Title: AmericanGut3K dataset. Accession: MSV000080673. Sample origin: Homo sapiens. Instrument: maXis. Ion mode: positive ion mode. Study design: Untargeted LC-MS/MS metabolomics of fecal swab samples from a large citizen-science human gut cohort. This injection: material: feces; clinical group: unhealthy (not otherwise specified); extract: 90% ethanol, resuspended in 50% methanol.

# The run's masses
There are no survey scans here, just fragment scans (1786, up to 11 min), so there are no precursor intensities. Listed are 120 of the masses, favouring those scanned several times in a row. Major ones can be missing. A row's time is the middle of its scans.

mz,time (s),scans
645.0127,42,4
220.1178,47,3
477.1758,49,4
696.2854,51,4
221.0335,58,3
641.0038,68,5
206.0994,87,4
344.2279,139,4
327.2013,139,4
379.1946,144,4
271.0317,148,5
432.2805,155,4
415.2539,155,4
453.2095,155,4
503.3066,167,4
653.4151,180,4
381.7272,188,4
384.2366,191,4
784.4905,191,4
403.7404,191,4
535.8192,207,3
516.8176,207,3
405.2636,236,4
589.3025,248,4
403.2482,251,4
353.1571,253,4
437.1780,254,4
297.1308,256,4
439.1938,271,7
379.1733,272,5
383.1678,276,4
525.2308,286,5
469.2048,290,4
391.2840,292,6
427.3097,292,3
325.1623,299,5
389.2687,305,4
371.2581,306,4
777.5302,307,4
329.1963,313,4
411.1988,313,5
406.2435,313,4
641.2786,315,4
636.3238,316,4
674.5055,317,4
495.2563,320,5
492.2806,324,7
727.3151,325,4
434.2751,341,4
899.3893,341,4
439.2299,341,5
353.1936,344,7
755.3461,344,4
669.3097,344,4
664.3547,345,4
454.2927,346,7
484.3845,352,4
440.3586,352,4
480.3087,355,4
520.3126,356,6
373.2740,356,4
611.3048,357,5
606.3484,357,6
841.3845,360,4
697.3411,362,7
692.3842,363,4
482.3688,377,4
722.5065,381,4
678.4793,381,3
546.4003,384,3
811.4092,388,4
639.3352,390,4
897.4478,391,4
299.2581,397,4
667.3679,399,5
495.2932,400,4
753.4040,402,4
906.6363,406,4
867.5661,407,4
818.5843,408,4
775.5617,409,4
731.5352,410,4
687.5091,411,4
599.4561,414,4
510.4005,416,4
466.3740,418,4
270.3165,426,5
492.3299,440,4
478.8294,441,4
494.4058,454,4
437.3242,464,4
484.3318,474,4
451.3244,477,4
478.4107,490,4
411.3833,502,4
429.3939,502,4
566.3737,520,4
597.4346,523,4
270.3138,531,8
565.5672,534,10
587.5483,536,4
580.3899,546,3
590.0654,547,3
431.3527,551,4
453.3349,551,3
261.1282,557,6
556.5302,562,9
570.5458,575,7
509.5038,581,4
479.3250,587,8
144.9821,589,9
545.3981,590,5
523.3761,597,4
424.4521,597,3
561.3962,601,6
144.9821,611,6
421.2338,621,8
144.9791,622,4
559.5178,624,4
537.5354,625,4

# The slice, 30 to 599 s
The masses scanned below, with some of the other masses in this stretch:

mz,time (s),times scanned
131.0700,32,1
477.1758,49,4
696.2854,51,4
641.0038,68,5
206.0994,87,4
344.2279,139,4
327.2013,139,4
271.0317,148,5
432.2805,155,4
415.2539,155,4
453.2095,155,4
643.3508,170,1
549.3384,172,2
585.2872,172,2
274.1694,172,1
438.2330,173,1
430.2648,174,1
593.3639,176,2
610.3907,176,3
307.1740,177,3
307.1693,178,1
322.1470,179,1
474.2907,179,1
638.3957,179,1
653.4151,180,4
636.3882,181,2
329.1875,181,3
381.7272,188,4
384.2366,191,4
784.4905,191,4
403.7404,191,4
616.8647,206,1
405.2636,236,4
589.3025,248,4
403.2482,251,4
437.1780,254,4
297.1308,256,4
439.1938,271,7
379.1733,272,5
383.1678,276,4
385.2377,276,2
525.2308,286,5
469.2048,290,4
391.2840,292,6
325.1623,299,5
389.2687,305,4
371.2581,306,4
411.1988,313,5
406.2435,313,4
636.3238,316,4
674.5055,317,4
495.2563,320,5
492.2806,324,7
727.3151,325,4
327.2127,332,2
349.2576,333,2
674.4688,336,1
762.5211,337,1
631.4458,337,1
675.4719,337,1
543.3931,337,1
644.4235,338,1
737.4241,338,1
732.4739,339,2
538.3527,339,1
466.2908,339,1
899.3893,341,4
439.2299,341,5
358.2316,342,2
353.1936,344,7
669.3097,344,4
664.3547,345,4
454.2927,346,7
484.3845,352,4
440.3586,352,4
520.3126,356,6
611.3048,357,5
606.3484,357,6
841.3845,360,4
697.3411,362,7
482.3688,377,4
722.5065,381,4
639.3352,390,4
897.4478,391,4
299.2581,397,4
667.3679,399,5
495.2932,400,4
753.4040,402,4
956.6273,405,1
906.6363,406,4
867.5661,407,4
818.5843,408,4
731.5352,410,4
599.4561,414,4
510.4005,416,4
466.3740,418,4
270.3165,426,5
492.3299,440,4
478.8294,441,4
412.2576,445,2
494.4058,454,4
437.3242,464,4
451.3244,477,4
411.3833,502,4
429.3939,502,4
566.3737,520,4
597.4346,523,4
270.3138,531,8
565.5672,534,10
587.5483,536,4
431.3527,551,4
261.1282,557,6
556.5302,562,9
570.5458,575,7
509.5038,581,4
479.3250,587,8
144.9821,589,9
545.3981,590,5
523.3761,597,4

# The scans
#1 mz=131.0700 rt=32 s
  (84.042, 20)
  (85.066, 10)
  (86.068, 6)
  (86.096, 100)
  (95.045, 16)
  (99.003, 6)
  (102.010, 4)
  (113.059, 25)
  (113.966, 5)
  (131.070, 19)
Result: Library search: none. Formula: undetermined. Mass differences fit H2O to 113.059.

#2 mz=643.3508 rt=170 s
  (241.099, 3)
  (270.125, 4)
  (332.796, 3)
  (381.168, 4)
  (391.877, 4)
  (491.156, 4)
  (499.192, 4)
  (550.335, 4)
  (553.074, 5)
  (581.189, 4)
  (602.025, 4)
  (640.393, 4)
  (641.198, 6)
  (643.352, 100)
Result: Tentative composition C27H56NaO15+. Another ion of the same compound would help confirm this.

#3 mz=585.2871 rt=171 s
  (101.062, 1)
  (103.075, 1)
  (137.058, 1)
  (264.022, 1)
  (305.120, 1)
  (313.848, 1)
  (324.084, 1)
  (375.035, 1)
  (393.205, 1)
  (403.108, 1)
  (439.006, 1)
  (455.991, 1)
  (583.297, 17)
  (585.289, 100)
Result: Tentative composition C24H50KO13+. A better scan would help confirm this.

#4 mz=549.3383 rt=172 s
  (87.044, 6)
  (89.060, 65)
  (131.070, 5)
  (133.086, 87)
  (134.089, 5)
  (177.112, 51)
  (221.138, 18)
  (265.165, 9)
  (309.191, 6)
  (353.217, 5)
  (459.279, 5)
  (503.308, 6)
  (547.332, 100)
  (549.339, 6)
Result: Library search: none. Formula: undetermined. Fragments with one fitting formula: 89.060 C4H9O2+, 87.044 C4H7O2+. Possible markers: 89.060 (polyethylene glycol unit).

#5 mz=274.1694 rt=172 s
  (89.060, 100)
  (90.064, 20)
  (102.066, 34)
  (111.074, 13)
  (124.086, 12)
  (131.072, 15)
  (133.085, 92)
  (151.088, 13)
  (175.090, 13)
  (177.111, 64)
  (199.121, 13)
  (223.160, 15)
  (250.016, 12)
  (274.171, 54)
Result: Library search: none. Formula: undetermined. Fragments with one fitting formula: 124.086 C6H10N3+.

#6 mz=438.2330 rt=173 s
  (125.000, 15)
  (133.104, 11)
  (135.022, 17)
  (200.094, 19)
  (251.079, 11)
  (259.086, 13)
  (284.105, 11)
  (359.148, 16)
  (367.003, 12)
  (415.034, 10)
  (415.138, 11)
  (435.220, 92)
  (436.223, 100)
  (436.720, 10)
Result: Tentative composition C17H37NNaO10+. Another ion of the same compound would help confirm this. Some main peaks are unassigned, so the spectrum may be mixed.

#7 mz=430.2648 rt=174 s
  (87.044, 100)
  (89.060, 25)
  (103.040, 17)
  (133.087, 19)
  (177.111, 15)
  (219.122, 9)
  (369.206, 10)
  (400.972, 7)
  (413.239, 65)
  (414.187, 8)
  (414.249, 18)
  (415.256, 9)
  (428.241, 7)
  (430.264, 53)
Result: Tentative composition C18H40NO10+. Another ion of the same compound would help confirm this.
Peaks: m/z 87.044 C4H7O2+ | m/z 89.060 C4H9O2+ | m/z 177.111 C8H17O4+ | m/z 219.122 C10H19O5+ | m/z 413.239 C18H37O10+ (NH3 lost) | m/z 430.264 C18H40NO10+ precursor

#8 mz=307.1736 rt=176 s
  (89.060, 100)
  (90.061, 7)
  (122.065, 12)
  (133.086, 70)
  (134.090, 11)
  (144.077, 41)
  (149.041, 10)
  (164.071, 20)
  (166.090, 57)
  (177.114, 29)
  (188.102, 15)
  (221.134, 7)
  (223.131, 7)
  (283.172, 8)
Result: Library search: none. Formula: undetermined. Fragments with one fitting formula: 89.060 C4H9O2+. Possible markers: 89.060 (polyethylene glycol unit).

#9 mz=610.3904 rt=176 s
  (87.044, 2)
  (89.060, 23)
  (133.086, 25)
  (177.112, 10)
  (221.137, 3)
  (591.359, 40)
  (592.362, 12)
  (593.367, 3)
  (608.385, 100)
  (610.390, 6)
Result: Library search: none. Formula: undetermined. Fragments with one fitting formula: 89.060 C4H9O2+. Possible markers: 89.060 (polyethylene glycol unit).

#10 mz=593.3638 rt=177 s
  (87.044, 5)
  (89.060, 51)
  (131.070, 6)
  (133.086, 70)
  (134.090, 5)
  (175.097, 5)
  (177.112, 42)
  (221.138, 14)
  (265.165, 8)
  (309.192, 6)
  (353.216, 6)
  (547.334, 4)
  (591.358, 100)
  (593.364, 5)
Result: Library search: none. Formula: undetermined. Fragments with one fitting formula: 89.060 C4H9O2+, 87.044 C4H7O2+. Possible markers: 89.060 (polyethylene glycol unit).

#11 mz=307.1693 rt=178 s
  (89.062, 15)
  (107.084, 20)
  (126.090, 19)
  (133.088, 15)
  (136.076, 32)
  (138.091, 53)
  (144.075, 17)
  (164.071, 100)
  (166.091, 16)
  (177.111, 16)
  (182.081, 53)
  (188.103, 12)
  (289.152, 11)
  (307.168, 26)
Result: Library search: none. Formula: undetermined.

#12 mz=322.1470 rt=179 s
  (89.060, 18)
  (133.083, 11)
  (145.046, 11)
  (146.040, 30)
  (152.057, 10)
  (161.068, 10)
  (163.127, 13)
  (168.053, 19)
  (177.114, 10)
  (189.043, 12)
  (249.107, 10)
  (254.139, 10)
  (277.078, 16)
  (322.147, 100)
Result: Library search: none. Formula: undetermined. Fragments with one fitting formula: 89.060 C4H9O2+. Possible markers: 89.060 (polyethylene glycol unit).

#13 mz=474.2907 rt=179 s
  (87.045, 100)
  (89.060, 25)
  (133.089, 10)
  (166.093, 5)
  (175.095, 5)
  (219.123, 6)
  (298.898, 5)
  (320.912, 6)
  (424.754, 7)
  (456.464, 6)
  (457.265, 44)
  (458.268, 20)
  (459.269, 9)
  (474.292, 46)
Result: Tentative composition C20H44NO11+. Another ion of the same compound would help confirm this.

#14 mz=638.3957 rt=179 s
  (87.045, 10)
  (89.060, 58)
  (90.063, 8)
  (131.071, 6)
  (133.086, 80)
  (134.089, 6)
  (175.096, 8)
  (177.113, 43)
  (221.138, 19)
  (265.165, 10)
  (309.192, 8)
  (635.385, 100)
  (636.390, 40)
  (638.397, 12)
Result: Ion C27H60NO15+, likely [M+NH4]+ of C27H56O15; structure open. Likely class: Organooxygen compounds.
Peaks: m/z 87.045 C4H7O2+ | m/z 89.060 C4H9O2+ | m/z 131.071 C6H11O3+ | m/z 175.096 C8H15O4+ | m/z 177.113 C8H17O4+ | m/z 221.138 C10H21O5+ | m/z 265.165 C12H25O6+ | m/z 309.192 C14H29O7+
Ranked candidates for C27H56O15 [M+NH4]+: OCCOCCOCCOCCOCCOCCOCCOCCOCCOCCOCCOCCOCCOCO (in silico), p=0.06 | OCCOCCOCCOCCOCCOCCOCCOCCOCCOCCOCCOCCOCC(O)CO (in silico), p=0.05 | something else, p=0.89

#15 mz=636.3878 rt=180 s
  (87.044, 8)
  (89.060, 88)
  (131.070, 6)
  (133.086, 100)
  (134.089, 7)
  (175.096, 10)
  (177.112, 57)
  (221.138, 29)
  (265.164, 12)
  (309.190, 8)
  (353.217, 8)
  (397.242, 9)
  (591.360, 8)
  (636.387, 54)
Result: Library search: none. Formula: undetermined. Fragments with one fitting formula: 89.060 C4H9O2+, 87.044 C4H7O2+. Possible markers: 89.060 (polyethylene glycol unit).

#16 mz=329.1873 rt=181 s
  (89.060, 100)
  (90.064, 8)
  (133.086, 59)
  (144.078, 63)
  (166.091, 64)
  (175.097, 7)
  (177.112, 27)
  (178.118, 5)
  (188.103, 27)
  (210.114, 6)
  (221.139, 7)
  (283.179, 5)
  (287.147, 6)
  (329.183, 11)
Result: Tentative composition C19H25N2O3+. A better scan would help confirm this.
Peaks: m/z 283.179 C18H23N2O+ (CH2O2 lost) | m/z 329.183 C19H25N2O3+ precursor

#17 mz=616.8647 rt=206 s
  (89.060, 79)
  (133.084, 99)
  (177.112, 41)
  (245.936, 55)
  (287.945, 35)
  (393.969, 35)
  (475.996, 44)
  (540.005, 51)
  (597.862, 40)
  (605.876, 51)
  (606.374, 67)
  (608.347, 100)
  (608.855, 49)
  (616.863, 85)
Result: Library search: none. Formula: undetermined. Fragments with one fitting formula: 89.060 C4H9O2+. Possible markers: 89.060 (polyethylene glycol unit).

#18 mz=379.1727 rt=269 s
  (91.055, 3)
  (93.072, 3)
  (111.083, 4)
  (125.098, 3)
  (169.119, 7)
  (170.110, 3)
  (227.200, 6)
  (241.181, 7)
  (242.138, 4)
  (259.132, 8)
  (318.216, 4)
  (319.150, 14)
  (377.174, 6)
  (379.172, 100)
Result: Tentative composition C18H28NaO7+.

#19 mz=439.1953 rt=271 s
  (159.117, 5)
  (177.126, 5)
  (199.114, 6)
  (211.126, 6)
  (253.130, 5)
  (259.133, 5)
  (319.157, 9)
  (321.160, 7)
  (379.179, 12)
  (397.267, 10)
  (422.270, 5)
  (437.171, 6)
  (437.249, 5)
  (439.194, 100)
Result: Tentative composition C20H32NaO9+. A better scan would help confirm this.

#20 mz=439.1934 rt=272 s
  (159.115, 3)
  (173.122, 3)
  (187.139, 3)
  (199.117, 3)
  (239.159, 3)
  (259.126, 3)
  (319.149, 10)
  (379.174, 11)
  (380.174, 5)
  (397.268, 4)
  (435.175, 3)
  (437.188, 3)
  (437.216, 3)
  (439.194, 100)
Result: Tentative composition C20H32NaO9+. A better scan would help confirm this.

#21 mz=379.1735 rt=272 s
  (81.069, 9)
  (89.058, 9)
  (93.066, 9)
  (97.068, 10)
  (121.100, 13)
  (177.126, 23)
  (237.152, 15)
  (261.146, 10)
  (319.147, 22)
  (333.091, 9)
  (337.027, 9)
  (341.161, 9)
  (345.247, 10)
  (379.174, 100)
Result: Composition C18H28NaO7+; not identified further. A better scan would help confirm this.

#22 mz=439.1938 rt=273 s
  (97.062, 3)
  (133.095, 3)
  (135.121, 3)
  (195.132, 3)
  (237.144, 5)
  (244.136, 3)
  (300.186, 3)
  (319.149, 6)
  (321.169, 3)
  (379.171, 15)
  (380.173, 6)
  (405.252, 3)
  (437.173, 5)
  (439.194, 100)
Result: Tentative composition C20H32NaO9+.

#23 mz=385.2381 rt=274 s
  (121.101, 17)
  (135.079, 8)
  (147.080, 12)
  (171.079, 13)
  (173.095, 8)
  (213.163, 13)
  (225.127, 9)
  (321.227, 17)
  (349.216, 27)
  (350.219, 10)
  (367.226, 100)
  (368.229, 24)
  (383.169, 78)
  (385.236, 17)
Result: Tentatively CC(CCC(=O)O)C1CCC2C3CCC4=CC(=O)C=CC4(C)C3CC(=O)C12C (C24H32O4, [M+H]+). A better scan would help confirm this.
Peaks: m/z 121.101 C9H13+ | m/z 147.080 C10H11O+ | m/z 171.079 C12H11O+ | m/z 173.095 C12H13O+ | m/z 213.163 C16H21+ | m/z 225.127 C16H17O+ | m/z 349.216 C24H29O2+ (2 H2O lost) | m/z 367.226 C24H31O3+ (H2O lost) | m/z 385.236 C24H33O4+ precursor
Ranked candidates for C24H32O4 [M+H]+: CC(CCC(=O)O)C1CCC2C3CCC4=CC(=O)C=CC4(C)C3CC(=O)C12C, p=0.54 | CC12C=CC(=O)C=C1CCC1C2CCC2(C)C1C1CCC1C2(O)CCC(=O)O, p=0.11 | something else, p=0.35

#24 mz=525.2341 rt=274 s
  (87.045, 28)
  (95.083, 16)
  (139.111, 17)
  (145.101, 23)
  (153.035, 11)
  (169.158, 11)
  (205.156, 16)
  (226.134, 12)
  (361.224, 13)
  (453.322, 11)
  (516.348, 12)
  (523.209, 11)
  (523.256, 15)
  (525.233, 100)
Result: Tentative composition C24H38NaO11+. A better scan would help confirm this.

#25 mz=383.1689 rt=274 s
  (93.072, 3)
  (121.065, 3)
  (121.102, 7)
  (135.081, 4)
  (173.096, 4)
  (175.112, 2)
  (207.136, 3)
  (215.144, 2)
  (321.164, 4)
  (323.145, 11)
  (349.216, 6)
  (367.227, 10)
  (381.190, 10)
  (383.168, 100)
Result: Tentative composition C17H28NaO8+.

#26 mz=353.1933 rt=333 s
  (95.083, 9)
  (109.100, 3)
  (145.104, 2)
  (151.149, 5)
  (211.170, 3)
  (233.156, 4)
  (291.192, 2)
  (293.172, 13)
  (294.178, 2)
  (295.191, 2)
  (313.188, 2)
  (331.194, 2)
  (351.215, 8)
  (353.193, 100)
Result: Composition C17H30NaO6+; not identified further. A better scan would help confirm this.

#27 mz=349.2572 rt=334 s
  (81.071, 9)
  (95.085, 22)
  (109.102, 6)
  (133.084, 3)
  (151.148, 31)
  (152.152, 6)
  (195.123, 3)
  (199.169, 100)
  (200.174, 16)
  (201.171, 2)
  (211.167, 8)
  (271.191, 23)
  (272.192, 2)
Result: [M+H]+ of C18H36O6, probably 2-[2-[2-(2-hydroxyethoxy)ethoxy]ethoxy]ethyl decanoate, CCCCCCCCCC(=O)OCCOCCOCCOCCO. Likely class: Fatty Acyls.
Peaks: m/z 81.071 C6H9+ | m/z 95.085 C7H11+ | m/z 151.148 C11H19+ | m/z 199.169 C12H23O2+ (*CCOC(=O)CCCCCCCCC) | m/z 271.191 C15H27O4+
Ranked candidates for C18H36O6 [M+H]+: 2-[2-[2-(2-hydroxyethoxy)ethoxy]ethoxy]ethyl decanoate, CCCCCCCCCC(=O)OCCOCCOCCOCCO, p=0.71 | something else, p=0.29

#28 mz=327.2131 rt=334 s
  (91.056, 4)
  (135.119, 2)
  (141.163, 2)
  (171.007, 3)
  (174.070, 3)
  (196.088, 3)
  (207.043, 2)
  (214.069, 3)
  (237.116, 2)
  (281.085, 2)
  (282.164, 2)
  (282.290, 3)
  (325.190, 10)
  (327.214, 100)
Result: Composition C16H32NaO5+; not identified further. Another ion of the same compound would help confirm this.

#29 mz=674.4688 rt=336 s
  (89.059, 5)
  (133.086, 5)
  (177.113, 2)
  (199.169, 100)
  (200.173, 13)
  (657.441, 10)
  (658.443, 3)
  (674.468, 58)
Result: [M+NH4]+ of C32H64O13, probably CCCCCCCCCC(=O)OCCOCCOCCOCCOCCOCCOCCOCCOCCOCCOCCO. Likely class: Fatty Acyls.
Peaks: m/z 89.059 C4H9O2+ (*CCOCCO) | m/z 199.169 C12H23O2+ (*CCOC(=O)CCCCCCCCC) | m/z 657.441 C32H65O13+ (NH3 lost) | m/z 674.468 C32H68NO13+ precursor
Ranked candidates for C32H64O13 [M+NH4]+: CCCCCCCCCC(=O)OCCOCCOCCOCCOCCOCCOCCOCCOCCOCCOCCO, p=0.76 | something else, p=0.24

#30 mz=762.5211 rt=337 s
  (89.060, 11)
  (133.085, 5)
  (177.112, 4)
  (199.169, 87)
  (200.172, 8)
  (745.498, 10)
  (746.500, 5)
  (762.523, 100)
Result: [M+NH4]+ of C36H72O15, probably CCCCCCCCCC(=O)OCCOCCOCCOCCOCCOCCOCCOCCOCCOCCOCCOCCOCCO. Likely class: Fatty Acyls.
Peaks: m/z 89.060 C4H9O2+ (*CCOCCO) | m/z 177.112 C8H17O4+ (*CCOCCOCCOCCO) | m/z 199.169 C12H23O2+ (*CCOC(=O)CCCCCCCCC) | m/z 762.523 C36H76NO15+ precursor
Ranked candidates for C36H72O15 [M+NH4]+: CCCCCCCCCC(=O)OCCOCCOCCOCCOCCOCCOCCOCCOCCOCCOCCOCCOCCO, p=0.73 | something else, p=0.27

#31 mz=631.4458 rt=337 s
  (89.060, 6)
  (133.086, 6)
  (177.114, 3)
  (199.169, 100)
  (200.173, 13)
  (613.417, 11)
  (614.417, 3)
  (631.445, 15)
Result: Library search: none. Formula: undetermined. Fragments with one fitting formula: 89.060 C4H9O2+.

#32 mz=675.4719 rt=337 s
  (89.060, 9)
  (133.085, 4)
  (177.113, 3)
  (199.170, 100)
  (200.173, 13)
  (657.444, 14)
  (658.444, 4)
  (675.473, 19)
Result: [M+NH4]+ of C32H64O13, probably CCCCCCCCCC(=O)OCCOCCOCCOCCOCCOCCOCCOCCOCCOCCOCCO. Likely class: Fatty Acyls. The selected precursor is its M+1 isotope peak.

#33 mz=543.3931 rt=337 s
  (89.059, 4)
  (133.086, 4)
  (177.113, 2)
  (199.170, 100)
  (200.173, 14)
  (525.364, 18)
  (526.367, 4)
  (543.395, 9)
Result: Tentative composition C36H51N2O2+. Another ion of the same compound would help confirm this.
Peaks: m/z 199.170 C12H23O2+ | m/z 543.395 C36H51N2O2+ precursor

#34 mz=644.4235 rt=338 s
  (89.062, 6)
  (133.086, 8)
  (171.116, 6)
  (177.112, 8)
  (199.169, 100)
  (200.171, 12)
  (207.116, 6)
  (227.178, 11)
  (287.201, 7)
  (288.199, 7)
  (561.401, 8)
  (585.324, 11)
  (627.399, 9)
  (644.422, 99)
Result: Tentative composition C30H62NO13+. A better scan would help confirm this.
Peaks: m/z 171.116 C13H15+ | m/z 177.112 C8H17O4+ | m/z 199.169 C12H23O2+ | m/z 207.116 C16H15+ | m/z 227.178 C17H23+ | m/z 287.201 C19H27O2+ | m/z 644.422 C30H62NO13+ precursor

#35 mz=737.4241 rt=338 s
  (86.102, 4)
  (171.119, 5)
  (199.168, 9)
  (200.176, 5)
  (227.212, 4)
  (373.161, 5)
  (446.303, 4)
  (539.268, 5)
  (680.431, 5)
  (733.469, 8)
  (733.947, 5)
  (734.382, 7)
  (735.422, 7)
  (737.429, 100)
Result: Tentative composition C34H66NaO15+. Another ion of the same compound would help confirm this.

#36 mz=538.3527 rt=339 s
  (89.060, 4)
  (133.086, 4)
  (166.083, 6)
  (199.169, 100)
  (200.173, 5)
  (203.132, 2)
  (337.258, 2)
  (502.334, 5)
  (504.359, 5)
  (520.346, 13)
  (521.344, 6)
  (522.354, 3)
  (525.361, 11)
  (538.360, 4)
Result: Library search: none. Candidate ion formulas, none certain: C26H53NO8P+, score 0.42.

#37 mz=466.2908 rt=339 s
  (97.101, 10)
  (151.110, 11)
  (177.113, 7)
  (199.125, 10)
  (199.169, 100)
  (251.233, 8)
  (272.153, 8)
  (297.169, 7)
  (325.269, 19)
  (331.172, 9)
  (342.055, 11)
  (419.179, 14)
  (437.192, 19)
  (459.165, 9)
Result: Composition C22H45NO7P+; not identified further. Likely class: Glycerophospholipids. A better scan would help confirm this.
Peaks: m/z 97.101 C7H13+ | m/z 151.110 C10H15O+ | m/z 199.169 C12H23O2+

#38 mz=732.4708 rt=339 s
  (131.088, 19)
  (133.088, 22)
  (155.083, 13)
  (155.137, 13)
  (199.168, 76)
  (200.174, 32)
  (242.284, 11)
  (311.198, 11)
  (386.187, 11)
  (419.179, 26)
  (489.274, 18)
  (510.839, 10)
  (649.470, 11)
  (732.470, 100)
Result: Composition C34H70NO15+; not identified further. A better scan would help confirm this.

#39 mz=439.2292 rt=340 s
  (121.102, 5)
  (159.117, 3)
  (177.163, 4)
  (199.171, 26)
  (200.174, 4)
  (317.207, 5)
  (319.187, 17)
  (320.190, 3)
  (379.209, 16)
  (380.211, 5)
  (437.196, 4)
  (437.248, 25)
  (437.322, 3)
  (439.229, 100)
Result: Tentative composition C21H36NaO8+. A better scan would help confirm this.

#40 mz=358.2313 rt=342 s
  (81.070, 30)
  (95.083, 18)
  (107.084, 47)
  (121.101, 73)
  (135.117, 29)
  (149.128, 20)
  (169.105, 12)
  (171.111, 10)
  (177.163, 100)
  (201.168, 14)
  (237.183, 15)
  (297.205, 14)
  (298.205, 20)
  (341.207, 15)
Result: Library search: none. Formula: undetermined. Fragments with one fitting formula: 149.128 C6H17N2O2+, 135.117 C10H15+, 121.101 C9H13+, 81.070 C6H9+.

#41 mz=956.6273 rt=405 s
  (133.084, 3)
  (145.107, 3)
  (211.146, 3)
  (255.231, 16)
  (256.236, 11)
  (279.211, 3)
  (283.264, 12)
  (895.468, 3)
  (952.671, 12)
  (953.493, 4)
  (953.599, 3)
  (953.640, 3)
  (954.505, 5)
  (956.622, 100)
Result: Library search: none. Formula: undetermined. Fragments with one fitting formula: 145.107 C5H13N4O+.

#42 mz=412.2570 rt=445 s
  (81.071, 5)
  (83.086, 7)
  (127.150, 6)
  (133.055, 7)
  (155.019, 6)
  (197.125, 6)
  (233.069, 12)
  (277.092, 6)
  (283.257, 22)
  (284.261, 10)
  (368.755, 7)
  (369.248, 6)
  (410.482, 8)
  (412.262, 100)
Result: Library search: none. Formula: undetermined. Fragments with one fitting formula: 83.086 C6H11+.

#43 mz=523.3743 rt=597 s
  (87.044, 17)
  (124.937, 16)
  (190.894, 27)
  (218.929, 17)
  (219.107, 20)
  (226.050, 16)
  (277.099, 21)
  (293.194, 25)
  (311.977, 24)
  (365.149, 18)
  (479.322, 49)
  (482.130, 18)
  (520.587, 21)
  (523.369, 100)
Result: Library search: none. Formula: undetermined. Fragments with one fitting formula: 87.044 C4H7O2+.

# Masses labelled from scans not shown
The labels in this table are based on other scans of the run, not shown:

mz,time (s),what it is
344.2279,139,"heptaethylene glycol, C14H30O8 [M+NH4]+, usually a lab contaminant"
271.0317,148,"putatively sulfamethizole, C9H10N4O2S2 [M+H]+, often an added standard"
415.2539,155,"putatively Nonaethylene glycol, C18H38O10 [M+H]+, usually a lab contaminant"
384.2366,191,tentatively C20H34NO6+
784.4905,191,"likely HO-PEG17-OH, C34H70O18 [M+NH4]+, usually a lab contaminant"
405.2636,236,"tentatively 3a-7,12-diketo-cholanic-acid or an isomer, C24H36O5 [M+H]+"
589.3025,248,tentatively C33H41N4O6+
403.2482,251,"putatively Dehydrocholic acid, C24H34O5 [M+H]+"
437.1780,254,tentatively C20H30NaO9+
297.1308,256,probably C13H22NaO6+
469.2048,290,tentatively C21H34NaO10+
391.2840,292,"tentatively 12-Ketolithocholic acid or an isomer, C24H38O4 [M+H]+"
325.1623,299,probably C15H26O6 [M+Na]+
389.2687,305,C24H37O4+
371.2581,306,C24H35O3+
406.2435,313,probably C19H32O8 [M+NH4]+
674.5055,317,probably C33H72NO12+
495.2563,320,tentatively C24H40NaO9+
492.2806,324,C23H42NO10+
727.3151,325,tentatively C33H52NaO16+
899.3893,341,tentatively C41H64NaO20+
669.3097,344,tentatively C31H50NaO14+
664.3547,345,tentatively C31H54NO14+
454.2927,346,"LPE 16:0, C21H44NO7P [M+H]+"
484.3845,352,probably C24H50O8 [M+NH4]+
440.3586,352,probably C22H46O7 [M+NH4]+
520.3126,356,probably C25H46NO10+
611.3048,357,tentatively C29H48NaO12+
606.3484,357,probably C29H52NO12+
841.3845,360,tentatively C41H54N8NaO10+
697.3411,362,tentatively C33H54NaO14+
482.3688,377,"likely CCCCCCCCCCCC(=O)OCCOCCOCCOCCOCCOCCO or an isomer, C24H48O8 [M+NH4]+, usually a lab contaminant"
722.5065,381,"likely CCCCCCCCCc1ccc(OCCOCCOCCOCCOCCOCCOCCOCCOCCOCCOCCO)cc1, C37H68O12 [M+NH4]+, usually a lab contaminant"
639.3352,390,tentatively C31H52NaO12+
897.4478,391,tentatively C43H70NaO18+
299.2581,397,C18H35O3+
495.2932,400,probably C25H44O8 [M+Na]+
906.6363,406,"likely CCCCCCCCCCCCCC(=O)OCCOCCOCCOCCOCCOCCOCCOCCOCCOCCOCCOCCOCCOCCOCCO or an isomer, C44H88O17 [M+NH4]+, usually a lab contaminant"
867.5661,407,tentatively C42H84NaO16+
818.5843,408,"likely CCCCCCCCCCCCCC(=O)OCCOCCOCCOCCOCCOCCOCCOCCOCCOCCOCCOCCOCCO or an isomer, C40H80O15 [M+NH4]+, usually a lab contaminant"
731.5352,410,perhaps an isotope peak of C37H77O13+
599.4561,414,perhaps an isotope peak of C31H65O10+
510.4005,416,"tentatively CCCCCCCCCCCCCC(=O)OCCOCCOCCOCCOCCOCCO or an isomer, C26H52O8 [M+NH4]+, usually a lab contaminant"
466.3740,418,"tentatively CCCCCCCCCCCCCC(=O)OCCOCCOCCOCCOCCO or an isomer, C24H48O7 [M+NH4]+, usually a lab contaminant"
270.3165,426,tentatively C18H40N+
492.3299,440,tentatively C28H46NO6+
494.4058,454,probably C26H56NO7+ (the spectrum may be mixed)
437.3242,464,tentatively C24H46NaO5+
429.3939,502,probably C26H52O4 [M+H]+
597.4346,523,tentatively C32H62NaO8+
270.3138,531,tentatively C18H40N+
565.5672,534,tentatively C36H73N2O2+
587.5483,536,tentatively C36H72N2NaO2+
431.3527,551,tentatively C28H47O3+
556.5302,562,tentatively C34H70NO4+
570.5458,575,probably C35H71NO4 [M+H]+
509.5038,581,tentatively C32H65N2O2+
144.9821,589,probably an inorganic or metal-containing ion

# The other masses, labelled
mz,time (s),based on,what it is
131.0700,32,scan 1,not assigned
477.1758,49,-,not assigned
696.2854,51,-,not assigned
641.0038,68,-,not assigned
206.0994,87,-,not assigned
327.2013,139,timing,"probably [M+H]+ of the molecule that gives 344.2279 (heptaethylene glycol), usually a lab contaminant"
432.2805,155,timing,"probably [M+NH4]+ of the molecule that gives 415.2539 (putatively Nonaethylene glycol), usually a lab contaminant"
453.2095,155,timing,"probably [M+K]+ of the molecule that gives 415.2539 (putatively Nonaethylene glycol), usually a lab contaminant"
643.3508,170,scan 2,tentatively C27H56NaO15+
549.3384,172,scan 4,not assigned
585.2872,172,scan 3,tentatively C24H50KO13+
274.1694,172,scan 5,not assigned
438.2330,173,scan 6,tentatively C17H37NNaO10+ (the spectrum may be mixed)
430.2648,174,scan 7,tentatively C18H40NO10+
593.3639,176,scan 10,not assigned
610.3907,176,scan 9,not assigned
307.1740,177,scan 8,not assigned
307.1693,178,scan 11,not assigned
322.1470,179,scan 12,not assigned
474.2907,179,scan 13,tentatively C20H44NO11+
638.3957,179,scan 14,probably C27H56O15 [M+NH4]+
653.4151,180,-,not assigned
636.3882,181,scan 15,not assigned
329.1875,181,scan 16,tentatively C19H25N2O3+
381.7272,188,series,"probably an ethoxylated polymer, one of a series with steps of C2H4O"
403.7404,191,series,"probably an ethoxylated polymer, one of a series with steps of C2H4O"
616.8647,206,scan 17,not assigned
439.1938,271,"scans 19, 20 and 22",tentatively C20H32NaO9+
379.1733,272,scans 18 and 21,tentatively C18H28NaO7+
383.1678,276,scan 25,tentatively C17H28NaO8+
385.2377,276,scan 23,"tentatively CC(CCC(=O)O)C1CCC2C3CCC4=CC(=O)C=CC4(C)C3CC(=O)C12C, C24H32O4 [M+H]+"
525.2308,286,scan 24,tentatively C24H38NaO11+
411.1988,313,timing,probably [M+Na]+ of the molecule that gives 406.2435 (C19H32O8)
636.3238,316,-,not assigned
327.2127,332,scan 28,probably C16H32NaO5+
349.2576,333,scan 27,"likely 2-[2-[2-(2-hydroxyethoxy)ethoxy]ethoxy]ethyl decanoate, C18H36O6 [M+H]+, usually a lab contaminant"
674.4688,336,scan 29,"likely CCCCCCCCCC(=O)OCCOCCOCCOCCOCCOCCOCCOCCOCCOCCOCCO, C32H64O13 [M+NH4]+, usually a lab contaminant"
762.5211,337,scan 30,"likely CCCCCCCCCC(=O)OCCOCCOCCOCCOCCOCCOCCOCCOCCOCCOCCOCCOCCO, C36H72O15 [M+NH4]+, usually a lab contaminant"
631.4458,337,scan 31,not assigned
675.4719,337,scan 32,perhaps an isotope peak of C32H68NO13+
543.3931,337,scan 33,tentatively C36H51N2O2+
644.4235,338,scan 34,tentatively C30H62NO13+
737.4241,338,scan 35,tentatively C34H66NaO15+
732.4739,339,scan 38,probably C34H70NO15+
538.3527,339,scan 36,not assigned
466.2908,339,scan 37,probably C22H45NO7P+
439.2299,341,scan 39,tentatively C21H36NaO8+
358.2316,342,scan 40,not assigned
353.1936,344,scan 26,probably C17H30NaO6+
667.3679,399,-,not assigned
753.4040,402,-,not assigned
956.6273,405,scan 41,not assigned
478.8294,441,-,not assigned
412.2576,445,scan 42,not assigned
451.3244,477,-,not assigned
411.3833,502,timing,probably [M+H-H2O]+ of the molecule that gives 429.3939 (C26H52O4)
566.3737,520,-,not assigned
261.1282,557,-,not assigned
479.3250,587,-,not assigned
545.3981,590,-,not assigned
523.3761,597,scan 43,not assigned

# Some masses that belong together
- At 139 s, 2 masses probably come from one molecule, heptaethylene glycol (C14H30O8), usually a lab contaminant: 344.2279 [M+NH4]+ and 327.2013 [M+H]+.
- At 155 s, 3 masses probably come from one molecule, putatively Nonaethylene glycol (C18H38O10), usually a lab contaminant: 415.2539 [M+H]+, 432.2805 [M+NH4]+ and 453.2095 [M+K]+.
- At 313 s, 2 masses probably come from one molecule, C19H32O8: 406.2435 [M+NH4]+ and 411.1988 [M+Na]+.
- At 502 s, 2 masses probably come from one molecule, C26H52O4: 429.3939 [M+H]+ and 411.3833 [M+H-H2O]+.